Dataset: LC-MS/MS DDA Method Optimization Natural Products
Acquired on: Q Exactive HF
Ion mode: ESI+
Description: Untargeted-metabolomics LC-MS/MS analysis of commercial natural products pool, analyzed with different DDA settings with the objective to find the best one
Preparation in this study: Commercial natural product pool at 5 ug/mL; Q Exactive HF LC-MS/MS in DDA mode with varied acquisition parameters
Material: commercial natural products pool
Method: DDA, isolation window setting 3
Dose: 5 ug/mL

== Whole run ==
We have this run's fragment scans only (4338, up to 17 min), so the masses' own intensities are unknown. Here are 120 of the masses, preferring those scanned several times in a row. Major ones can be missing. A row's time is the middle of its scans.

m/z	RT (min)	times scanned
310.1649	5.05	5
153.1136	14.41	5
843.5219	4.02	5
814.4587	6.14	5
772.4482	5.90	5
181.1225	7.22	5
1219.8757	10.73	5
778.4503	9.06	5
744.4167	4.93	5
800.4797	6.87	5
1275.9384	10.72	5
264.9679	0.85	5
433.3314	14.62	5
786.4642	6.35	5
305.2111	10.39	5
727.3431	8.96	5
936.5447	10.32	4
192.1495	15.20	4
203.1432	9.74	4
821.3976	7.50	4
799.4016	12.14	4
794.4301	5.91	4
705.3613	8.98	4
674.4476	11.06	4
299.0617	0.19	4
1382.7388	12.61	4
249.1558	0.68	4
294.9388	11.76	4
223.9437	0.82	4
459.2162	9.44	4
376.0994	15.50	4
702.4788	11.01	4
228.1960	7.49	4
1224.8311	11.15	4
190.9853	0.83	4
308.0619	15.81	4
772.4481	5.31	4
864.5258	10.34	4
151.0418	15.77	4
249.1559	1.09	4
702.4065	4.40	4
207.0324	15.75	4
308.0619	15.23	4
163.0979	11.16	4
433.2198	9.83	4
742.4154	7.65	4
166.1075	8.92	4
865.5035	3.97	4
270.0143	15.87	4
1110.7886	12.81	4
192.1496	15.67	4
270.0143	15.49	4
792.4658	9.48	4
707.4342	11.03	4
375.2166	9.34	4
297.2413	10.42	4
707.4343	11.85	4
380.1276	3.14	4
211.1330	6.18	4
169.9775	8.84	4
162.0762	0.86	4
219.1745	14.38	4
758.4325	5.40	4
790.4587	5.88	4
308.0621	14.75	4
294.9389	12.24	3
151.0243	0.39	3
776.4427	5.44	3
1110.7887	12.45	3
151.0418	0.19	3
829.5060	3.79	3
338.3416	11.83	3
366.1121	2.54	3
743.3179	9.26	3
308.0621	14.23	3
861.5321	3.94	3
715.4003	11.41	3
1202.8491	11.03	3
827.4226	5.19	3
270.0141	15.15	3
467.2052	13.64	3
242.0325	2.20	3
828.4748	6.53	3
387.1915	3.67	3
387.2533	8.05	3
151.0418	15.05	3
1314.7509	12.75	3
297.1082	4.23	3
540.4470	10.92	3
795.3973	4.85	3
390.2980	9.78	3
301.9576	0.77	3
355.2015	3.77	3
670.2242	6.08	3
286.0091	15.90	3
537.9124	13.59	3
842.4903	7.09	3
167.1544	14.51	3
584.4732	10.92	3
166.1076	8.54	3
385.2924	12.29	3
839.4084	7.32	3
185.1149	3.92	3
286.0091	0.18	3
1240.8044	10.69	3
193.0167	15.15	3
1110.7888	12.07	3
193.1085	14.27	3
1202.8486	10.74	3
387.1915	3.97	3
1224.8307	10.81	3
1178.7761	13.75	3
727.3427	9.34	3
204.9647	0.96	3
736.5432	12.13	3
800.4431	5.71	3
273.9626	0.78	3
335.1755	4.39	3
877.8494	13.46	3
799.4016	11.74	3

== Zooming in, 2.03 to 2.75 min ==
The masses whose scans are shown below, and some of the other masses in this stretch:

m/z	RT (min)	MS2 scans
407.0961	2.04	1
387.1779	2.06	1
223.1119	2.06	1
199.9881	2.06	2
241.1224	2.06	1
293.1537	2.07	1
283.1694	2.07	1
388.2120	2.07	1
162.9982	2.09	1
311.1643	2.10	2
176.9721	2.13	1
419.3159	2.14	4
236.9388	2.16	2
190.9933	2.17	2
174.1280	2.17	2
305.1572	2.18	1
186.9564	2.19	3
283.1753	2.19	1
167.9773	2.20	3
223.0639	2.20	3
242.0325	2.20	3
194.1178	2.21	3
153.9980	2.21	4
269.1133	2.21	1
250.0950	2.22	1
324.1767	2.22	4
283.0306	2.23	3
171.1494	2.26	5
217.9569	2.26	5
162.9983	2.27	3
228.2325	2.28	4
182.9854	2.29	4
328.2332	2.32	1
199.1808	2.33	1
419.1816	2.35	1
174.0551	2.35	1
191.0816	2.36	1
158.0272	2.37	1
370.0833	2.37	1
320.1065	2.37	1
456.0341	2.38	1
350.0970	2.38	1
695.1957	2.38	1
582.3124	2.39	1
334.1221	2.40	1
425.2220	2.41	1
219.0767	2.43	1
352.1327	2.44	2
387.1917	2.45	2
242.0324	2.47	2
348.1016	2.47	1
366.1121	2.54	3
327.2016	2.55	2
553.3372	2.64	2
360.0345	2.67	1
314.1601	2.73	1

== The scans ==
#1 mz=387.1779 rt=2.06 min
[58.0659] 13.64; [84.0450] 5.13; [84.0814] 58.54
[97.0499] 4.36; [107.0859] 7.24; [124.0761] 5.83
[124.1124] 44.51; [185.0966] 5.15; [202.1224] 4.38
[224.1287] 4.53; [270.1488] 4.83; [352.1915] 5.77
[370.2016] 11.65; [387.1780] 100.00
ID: By mass alone: 124.1124 C8H14N+, 124.0761 C7H10NO+, 107.0859 C8H11+, 84.0814 C5H10N+, 84.0450 C4H6NO+.

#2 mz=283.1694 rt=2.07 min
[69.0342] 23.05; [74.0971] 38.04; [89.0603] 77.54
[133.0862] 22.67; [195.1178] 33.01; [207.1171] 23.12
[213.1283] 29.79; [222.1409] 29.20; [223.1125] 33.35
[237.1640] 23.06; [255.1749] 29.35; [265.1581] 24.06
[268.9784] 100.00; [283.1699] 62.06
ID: The ion is C19H23O2+. (p = 0.99).
Peak formulas, by exact mass:
69.0342 = C4H5O+
195.1178 = C15H15+
207.1171 = C16H15+
213.1283 = C15H17O+
222.1409 = C17H18+•
223.1125 = C16H15O+
237.1640 = C18H21+
255.1749 = C18H23O+
283.1699 = C19H23O2+ precursor

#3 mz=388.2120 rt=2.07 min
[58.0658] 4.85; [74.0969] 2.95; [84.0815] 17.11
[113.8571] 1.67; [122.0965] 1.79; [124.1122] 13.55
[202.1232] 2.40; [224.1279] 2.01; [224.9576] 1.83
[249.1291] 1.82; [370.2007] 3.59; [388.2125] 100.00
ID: Tentative composition C22H30NO5+. (p = 0.79).
Peak formulas, by exact mass:
58.0658 = C3H8N+
74.0969 = C4H12N+
84.0815 = C5H10N+
122.0965 = C8H12N+
124.1122 = C8H14N+
202.1232 = C13H16NO+
224.1279 = C12H18NO3+
388.2125 = C22H30NO5+ precursor

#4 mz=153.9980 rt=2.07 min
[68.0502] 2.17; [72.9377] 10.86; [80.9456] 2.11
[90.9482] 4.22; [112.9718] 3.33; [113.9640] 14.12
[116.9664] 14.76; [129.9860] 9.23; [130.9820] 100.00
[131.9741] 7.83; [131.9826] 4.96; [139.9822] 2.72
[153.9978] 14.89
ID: Reads as inorganic or metal-containing ion. (p = 0.80)

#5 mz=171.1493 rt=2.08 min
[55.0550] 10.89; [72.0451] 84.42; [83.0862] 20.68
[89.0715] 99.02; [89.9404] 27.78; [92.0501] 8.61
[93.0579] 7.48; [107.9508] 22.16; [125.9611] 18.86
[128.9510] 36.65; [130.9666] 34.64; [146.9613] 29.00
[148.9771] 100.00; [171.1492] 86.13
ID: Tentative composition C9H19N2O+.

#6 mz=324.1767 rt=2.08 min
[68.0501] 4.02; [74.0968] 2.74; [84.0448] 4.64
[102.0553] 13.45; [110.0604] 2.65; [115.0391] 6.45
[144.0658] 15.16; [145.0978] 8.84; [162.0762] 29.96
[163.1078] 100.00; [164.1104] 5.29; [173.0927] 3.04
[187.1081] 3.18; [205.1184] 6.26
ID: Ion C12H26N3O7+, likely [M+H]+ of C12H25N3O7; structure open. (p = 0.99). Class: Organooxygen compounds.
Candidates for C12H25N3O7 [M+H]+, with the chance of each:
27% 4-O-(6-Amino-6-deoxy-glucopyranosyl)-2-deoxy-streptamine, NCC1OC(OC2C(N)CC(N)C(O)C2O)C(O)C(O)C1O
21% Paromamine, NC1CC(N)C(OC2OC(CO)C(O)C(O)C2N)C(O)C1O
10% Tobramycin, fragment AB or degraded, NC1CC(N)C(OC2OC(CO)C(O)C(N)C2O)C(O)C1O
42% none of these
Peak formulas, by exact mass:
68.0501 = C4H6N+
84.0448 = C4H6NO+
102.0553 = C4H8NO2+
115.0391 = C5H7O3+
144.0658 = C6H10NO3+
145.0978 = C6H13N2O2+
162.0762 = C6H12NO4+
163.1078 = C6H15N2O3+
205.1184 = C8H17N2O4+

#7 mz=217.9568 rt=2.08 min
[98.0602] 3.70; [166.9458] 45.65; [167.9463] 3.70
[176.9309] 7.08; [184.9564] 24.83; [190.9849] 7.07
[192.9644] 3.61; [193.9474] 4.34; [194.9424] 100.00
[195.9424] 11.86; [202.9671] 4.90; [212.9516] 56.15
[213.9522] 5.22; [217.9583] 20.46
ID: Reads as inorganic or metal-containing ion. (p = 0.80)

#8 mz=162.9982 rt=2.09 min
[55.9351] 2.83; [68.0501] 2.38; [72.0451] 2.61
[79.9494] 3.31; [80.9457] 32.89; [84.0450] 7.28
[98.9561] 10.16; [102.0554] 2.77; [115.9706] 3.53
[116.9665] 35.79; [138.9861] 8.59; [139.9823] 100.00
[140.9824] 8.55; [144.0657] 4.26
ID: Reads as inorganic or metal-containing ion. (p = 0.80)

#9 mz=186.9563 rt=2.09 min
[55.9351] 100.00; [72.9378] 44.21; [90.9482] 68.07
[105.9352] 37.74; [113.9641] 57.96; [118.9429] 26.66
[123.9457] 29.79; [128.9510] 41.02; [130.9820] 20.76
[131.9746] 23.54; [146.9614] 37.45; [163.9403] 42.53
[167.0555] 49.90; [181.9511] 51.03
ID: Reads as inorganic or metal-containing ion. (p = 0.80)

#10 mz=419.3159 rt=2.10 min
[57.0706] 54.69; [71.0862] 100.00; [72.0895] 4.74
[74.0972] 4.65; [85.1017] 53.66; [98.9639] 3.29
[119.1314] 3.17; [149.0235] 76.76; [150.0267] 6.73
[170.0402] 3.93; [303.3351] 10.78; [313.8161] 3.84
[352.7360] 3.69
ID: Ion C26H43O4+, likely [M+H]+ of C26H42O4; structure open. (p = 0.97). Class: Benzene and substituted derivatives.
Peak formulas, by exact mass:
57.0706 = C4H9+
71.0862 = C5H11+
85.1017 = C6H13+
149.0235 = C8H5O3+

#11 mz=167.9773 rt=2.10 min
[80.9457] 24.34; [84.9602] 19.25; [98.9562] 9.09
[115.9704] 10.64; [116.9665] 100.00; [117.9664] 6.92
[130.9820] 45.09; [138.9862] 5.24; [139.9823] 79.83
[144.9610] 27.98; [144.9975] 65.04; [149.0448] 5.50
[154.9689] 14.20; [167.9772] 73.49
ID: Reads as inorganic or metal-containing ion. (p = 0.80)

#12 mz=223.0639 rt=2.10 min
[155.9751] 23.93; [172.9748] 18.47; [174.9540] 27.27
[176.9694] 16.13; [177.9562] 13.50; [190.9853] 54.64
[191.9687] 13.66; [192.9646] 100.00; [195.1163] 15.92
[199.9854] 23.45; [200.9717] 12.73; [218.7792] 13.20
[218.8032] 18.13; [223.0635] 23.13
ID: Probably not a sample metabolite as such: calcium adduct ion, CaC10H15O3+. This scan alone may not settle the call. (p = 0.72)

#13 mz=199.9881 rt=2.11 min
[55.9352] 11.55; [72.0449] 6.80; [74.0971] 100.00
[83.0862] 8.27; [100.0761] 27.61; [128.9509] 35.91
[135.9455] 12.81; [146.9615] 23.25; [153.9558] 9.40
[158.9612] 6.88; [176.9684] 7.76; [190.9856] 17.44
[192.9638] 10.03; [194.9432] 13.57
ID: Reads as inorganic or metal-containing ion. (p = 0.80)

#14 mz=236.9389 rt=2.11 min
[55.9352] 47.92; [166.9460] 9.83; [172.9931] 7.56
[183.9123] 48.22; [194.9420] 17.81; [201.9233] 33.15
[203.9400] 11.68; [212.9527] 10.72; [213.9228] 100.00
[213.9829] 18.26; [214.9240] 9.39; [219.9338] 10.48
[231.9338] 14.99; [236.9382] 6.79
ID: Reads as inorganic or metal-containing ion. (p = 0.80)

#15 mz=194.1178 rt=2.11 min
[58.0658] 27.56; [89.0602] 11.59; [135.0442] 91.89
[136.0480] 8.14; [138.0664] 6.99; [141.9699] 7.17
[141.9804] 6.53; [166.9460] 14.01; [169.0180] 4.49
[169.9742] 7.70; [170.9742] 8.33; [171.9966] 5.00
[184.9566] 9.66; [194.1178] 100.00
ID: Tentative composition C11H16NO2+. (p = 0.66).
Candidates for C11H16NO2 [M]+, with the chance of each:
47% (3-carboxyphenyl)methyl-trimethylazanium, C[N+](C)(C)Cc1cccc(C(=O)O)c1
5% (4-carboxyphenyl)methyl-trimethylazanium, C[N+](C)(C)Cc1ccc(C(=O)O)cc1
48% none of these
Peak formulas, by exact mass:
58.0658 = C3H8N+
135.0442 = C8H7O2+
194.1178 = C11H16NO2+ precursor

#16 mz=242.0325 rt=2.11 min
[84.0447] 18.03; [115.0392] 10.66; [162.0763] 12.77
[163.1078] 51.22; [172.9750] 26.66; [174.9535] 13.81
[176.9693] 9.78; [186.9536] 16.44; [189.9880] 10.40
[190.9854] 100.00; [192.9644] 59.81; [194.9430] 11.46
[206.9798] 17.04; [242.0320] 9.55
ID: Reads as inorganic or metal-containing ion. (p = 0.80)

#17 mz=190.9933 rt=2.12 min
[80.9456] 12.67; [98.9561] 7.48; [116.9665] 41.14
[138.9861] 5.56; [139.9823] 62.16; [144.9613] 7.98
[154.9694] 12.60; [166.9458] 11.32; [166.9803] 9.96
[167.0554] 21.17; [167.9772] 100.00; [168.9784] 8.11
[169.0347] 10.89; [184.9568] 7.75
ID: Reads as inorganic or metal-containing ion. (p = 0.80)

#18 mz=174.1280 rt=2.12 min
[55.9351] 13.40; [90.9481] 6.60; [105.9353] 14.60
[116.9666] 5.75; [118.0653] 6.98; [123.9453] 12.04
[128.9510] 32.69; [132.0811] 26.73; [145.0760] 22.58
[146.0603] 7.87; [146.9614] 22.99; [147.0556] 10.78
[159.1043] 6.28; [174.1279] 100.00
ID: Tentative composition C12H16N+.

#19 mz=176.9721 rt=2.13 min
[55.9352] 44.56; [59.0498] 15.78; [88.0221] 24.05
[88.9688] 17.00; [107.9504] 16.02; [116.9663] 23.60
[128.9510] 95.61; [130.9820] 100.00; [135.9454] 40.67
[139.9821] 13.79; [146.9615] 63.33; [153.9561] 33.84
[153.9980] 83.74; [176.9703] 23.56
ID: Reads as inorganic or metal-containing ion. (p = 0.80)

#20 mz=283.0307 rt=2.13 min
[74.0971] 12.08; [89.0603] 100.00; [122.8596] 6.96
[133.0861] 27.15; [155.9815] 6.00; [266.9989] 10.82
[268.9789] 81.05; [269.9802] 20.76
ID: Reads as inorganic or metal-containing ion. This scan alone may not settle the call. (p = 0.78)

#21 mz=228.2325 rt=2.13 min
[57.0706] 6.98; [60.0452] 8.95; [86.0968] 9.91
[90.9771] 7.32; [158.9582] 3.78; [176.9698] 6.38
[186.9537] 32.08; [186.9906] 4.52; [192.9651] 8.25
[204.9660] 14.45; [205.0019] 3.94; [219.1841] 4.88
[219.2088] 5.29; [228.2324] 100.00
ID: Tentative composition C14H30NO+. This scan alone may not settle the call.

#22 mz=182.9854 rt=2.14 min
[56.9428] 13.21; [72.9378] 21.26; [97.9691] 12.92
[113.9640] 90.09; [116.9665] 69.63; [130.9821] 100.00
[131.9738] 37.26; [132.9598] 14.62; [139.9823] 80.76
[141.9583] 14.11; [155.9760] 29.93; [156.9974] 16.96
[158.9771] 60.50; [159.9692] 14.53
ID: Reads as inorganic or metal-containing ion. (p = 0.80)

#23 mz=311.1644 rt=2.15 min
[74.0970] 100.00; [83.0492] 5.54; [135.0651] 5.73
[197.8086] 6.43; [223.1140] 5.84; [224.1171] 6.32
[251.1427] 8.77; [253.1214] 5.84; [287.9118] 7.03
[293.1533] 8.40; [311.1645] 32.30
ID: The ion is C20H23O3+. This ion alone may not settle the call. Some main peaks are unassigned, so the spectrum may be mixed.

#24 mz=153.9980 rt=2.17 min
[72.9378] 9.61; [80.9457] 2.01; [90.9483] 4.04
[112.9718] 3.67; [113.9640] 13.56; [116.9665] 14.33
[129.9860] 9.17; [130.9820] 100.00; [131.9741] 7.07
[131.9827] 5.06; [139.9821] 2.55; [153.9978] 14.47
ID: Reads as inorganic or metal-containing ion. (p = 0.80)

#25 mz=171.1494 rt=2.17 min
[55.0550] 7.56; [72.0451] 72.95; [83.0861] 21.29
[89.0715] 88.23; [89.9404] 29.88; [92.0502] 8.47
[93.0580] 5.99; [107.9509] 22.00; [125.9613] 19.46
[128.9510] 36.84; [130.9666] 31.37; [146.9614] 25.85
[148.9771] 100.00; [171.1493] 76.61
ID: Tentative composition C9H19N2O+.

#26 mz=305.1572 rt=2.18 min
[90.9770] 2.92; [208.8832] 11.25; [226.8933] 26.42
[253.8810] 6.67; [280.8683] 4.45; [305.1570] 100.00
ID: Tentative composition C12H26NaO7+. This ion alone may not settle the call.

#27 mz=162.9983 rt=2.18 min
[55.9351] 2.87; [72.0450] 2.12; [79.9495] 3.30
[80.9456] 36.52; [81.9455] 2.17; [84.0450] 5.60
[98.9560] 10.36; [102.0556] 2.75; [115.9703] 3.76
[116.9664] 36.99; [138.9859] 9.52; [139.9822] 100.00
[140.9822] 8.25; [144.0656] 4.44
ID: Reads as inorganic or metal-containing ion. (p = 0.80)

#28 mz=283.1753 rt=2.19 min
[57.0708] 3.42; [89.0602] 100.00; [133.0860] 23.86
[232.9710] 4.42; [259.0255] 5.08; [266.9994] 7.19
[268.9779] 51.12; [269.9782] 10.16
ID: [M+H]+ of C12H26O7, probably Hexaethylene glycol, OCCOCCOCCOCCOCCOCCO. (p = 0.87). Class: Organooxygen compounds.
Candidates for C12H26O7 [M+H]+, with the chance of each:
87% Hexaethylene glycol, OCCOCCOCCOCCOCCOCCO
13% none of these
Peak formulas, by exact mass:
89.0602 = C4H9O2+ from *CCOCCO
133.0860 = C6H13O3+ from *CCOCCOCCO

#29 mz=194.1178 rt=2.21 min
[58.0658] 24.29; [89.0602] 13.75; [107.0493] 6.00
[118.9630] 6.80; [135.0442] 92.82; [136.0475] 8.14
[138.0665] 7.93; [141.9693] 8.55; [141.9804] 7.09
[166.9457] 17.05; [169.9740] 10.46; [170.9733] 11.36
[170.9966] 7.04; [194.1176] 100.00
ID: Ion C11H16NO2+, likely [M+H]+ of C11H15NO2; structure open. (p = 0.81).
Peak formulas, by exact mass:
58.0658 = C3H8N+
107.0493 = C7H7O+
135.0442 = C8H7O2+
194.1176 = C11H16NO2+ precursor

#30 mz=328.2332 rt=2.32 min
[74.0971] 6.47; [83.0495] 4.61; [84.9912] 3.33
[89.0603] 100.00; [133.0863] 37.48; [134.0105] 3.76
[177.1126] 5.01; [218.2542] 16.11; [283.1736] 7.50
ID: Ion C14H34NO7+, likely [M+NH4]+ of C14H30O7; structure open. (p = 0.92).
Peak formulas, by exact mass:
83.0495 = C5H7O+
89.0603 = C4H9O2+
133.0863 = C6H13O3+
177.1126 = C8H17O4+

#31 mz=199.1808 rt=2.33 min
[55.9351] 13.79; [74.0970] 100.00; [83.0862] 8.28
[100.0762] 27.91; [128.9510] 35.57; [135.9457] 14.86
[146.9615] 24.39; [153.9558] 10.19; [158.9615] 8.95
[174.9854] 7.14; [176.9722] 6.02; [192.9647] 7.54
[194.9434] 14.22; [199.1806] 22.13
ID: Ion C11H23N2O+, likely [M+H]+ of C11H22N2O; structure open. (p = 0.93). Class: Organic carbonic acids and derivatives.
Candidates for C11H22N2O [M+H]+, with the chance of each:
45% 3-cyclohexyl-1,1-diethylurea, CCN(CC)C(=O)NC1CCCCC1
55% none of these
Peak formulas, by exact mass:
74.0970 = C4H12N+
83.0862 = C6H11+
100.0762 = C5H10NO+
199.1806 = C11H23N2O+ precursor

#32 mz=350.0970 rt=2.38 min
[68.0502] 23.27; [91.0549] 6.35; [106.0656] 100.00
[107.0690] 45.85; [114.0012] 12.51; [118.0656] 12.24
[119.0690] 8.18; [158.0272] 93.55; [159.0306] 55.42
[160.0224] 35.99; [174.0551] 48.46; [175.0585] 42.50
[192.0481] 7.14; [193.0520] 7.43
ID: Ion C16H17FN3O3S+, likely [M+H]+ of C16H16FN3O3S; structure open. (p = 0.70).
Peak formulas, by exact mass:
68.0502 = C4H6N+
158.0272 = C6H8NO2S+
174.0551 = C10H8NO2+
192.0481 = C10H10NOS+

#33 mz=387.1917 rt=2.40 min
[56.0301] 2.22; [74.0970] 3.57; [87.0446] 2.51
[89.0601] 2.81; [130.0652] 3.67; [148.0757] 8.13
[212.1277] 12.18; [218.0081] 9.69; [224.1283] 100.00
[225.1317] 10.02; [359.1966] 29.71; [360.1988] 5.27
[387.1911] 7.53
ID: Ion C21H27N2O5+, likely [M+H]+ of C21H26N2O5; structure open. (p = 0.96).
Peak formulas, by exact mass:
148.0757 = C9H10NO+
212.1277 = C11H18NO3+
224.1283 = C12H18NO3+
359.1966 = C20H27N2O4+
387.1911 = C21H27N2O5+ precursor

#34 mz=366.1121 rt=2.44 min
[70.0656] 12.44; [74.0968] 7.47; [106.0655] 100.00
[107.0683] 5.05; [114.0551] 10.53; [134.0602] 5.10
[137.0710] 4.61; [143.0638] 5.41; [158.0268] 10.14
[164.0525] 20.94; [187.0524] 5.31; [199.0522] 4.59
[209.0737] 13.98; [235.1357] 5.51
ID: Ion C16H20N3O5S+, likely [M+H]+ of C16H19N3O5S; structure open. (p = 0.94).
Candidates for C16H19N3O5S [M+H]+, with the chance of each:
24% CC1=C(C(=O)O)NC(C(NC(=O)C(N)c2ccccc2)C(=O)O)SC1
4% CC1CSC2C(NC(=O)C(N)c3ccccc3)C(=O)N2C1(O)C(=O)O
72% none of these
Peak formulas, by exact mass:
70.0656 = C4H8N+
74.0968 = C4H12N+
106.0655 = C7H8N+
114.0551 = C5H8NO2+
134.0602 = C8H8NO+
137.0710 = C7H9N2O+
143.0638 = C6H11N2S+
158.0268 = C6H8NO2S+
164.0525 = C9H10NS+
209.0737 = C10H13N2OS+

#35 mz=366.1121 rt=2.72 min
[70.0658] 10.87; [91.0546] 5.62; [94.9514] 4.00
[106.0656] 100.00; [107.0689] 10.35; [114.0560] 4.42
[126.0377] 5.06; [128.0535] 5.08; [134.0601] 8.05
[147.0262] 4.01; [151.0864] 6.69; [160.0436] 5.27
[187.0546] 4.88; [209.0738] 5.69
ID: Ion C16H20N3O5S+, likely [M+H]+ of C16H19N3O5S; structure open. (p = 0.93). Class: Carboxylic acids and derivatives.
Candidates for C16H19N3O5S [M+H]+, with the chance of each:
24% CC1=C(C(=O)O)NC(C(NC(=O)C(N)c2ccccc2)C(=O)O)SC1
4% CC1CSC2C(NC(=O)C(N)c3ccccc3)C(=O)N2C1(O)C(=O)O
72% none of these
Peak formulas, by exact mass:
70.0658 = C4H8N+
91.0546 = C7H7+
106.0656 = C7H8N+
114.0560 = C5H8NO2+
126.0377 = C6H8NS+
128.0535 = C6H10NS+
134.0601 = C8H8NO+
147.0262 = C9H7S+
151.0864 = C8H11N2O+
160.0436 = C6H10NO2S+
209.0738 = C10H13N2OS+

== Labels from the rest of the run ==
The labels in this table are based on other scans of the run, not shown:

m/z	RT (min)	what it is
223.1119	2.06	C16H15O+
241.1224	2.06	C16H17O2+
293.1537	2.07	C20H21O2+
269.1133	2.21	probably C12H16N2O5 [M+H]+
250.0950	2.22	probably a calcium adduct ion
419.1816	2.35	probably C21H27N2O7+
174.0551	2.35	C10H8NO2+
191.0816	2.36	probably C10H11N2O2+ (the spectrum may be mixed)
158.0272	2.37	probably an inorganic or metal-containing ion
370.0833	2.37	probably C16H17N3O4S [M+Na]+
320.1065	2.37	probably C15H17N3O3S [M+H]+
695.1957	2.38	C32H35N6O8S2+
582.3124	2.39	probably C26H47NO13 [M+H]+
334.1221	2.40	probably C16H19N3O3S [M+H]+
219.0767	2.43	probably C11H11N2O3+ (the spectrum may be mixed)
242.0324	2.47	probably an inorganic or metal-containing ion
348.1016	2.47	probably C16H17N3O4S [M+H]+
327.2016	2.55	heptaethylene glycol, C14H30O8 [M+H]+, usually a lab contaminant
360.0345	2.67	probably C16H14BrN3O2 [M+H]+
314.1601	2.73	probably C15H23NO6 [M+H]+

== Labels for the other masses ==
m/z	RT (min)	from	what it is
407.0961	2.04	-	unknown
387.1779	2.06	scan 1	unknown
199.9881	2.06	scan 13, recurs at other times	probably an inorganic or metal-containing ion (perhaps background, or a peak's tail)
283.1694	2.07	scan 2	C19H23O2+
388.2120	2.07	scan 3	tentatively C22H30NO5+
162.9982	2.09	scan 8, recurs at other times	probably an inorganic or metal-containing ion (perhaps background, or a peak's tail)
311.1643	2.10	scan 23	probably C20H23O3+ (the spectrum may be mixed)
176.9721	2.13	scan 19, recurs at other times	probably an inorganic or metal-containing ion (perhaps background, or a peak's tail)
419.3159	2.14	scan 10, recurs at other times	probably C26H42O4 [M+H]+ (perhaps background, or a peak's tail)
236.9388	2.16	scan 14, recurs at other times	probably an inorganic or metal-containing ion (perhaps background, or a peak's tail)
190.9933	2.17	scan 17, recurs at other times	probably an inorganic or metal-containing ion (perhaps background, or a peak's tail)
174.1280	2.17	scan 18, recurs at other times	tentatively C12H16N+ (perhaps background, or a peak's tail)
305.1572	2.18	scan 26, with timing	probably [M+Na]+ of the molecule that gives 283.1753 (likely Hexaethylene glycol), usually a lab contaminant
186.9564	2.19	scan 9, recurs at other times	probably an inorganic or metal-containing ion (perhaps background, or a peak's tail)
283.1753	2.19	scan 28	likely Hexaethylene glycol, C12H26O7 [M+H]+, usually a lab contaminant
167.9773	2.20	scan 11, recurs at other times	probably an inorganic or metal-containing ion (perhaps background, or a peak's tail)
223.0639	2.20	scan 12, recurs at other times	probably a calcium adduct ion (perhaps background, or a peak's tail)
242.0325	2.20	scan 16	probably an inorganic or metal-containing ion
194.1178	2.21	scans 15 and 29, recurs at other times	probably C11H15NO2 [M+H]+ (perhaps background, or a peak's tail)
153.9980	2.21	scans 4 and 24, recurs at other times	probably an inorganic or metal-containing ion (perhaps background, or a peak's tail)
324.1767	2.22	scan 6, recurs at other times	probably C12H25N3O7 [M+H]+ (perhaps background, or a peak's tail)
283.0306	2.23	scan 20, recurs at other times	probably an inorganic or metal-containing ion (perhaps background, or a peak's tail)
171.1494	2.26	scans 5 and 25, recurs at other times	tentatively C9H19N2O+ (perhaps background, or a peak's tail)
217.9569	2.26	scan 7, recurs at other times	probably an inorganic or metal-containing ion (perhaps background, or a peak's tail)
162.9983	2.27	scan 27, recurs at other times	probably an inorganic or metal-containing ion (perhaps background, or a peak's tail)
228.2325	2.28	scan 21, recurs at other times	tentatively C14H30NO+ (perhaps background, or a peak's tail)
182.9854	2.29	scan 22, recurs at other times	probably an inorganic or metal-containing ion (perhaps background, or a peak's tail)
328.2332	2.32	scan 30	probably C14H30O7 [M+NH4]+, in a PEG-type series, so probably a contaminant
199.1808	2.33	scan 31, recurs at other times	probably C11H22N2O [M+H]+ (perhaps background, or a peak's tail)
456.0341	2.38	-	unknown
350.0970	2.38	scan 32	probably C16H16FN3O3S [M+H]+
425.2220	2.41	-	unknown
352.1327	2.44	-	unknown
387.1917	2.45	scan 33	probably C21H26N2O5 [M+H]+
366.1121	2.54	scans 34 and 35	probably C16H19N3O5S [M+H]+
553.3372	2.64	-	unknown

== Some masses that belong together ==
- At 2.19 min, 2 masses probably come from one molecule, likely Hexaethylene glycol (C12H26O7), usually a lab contaminant: 283.1753 [M+H]+ and 305.1572 [M+Na]+.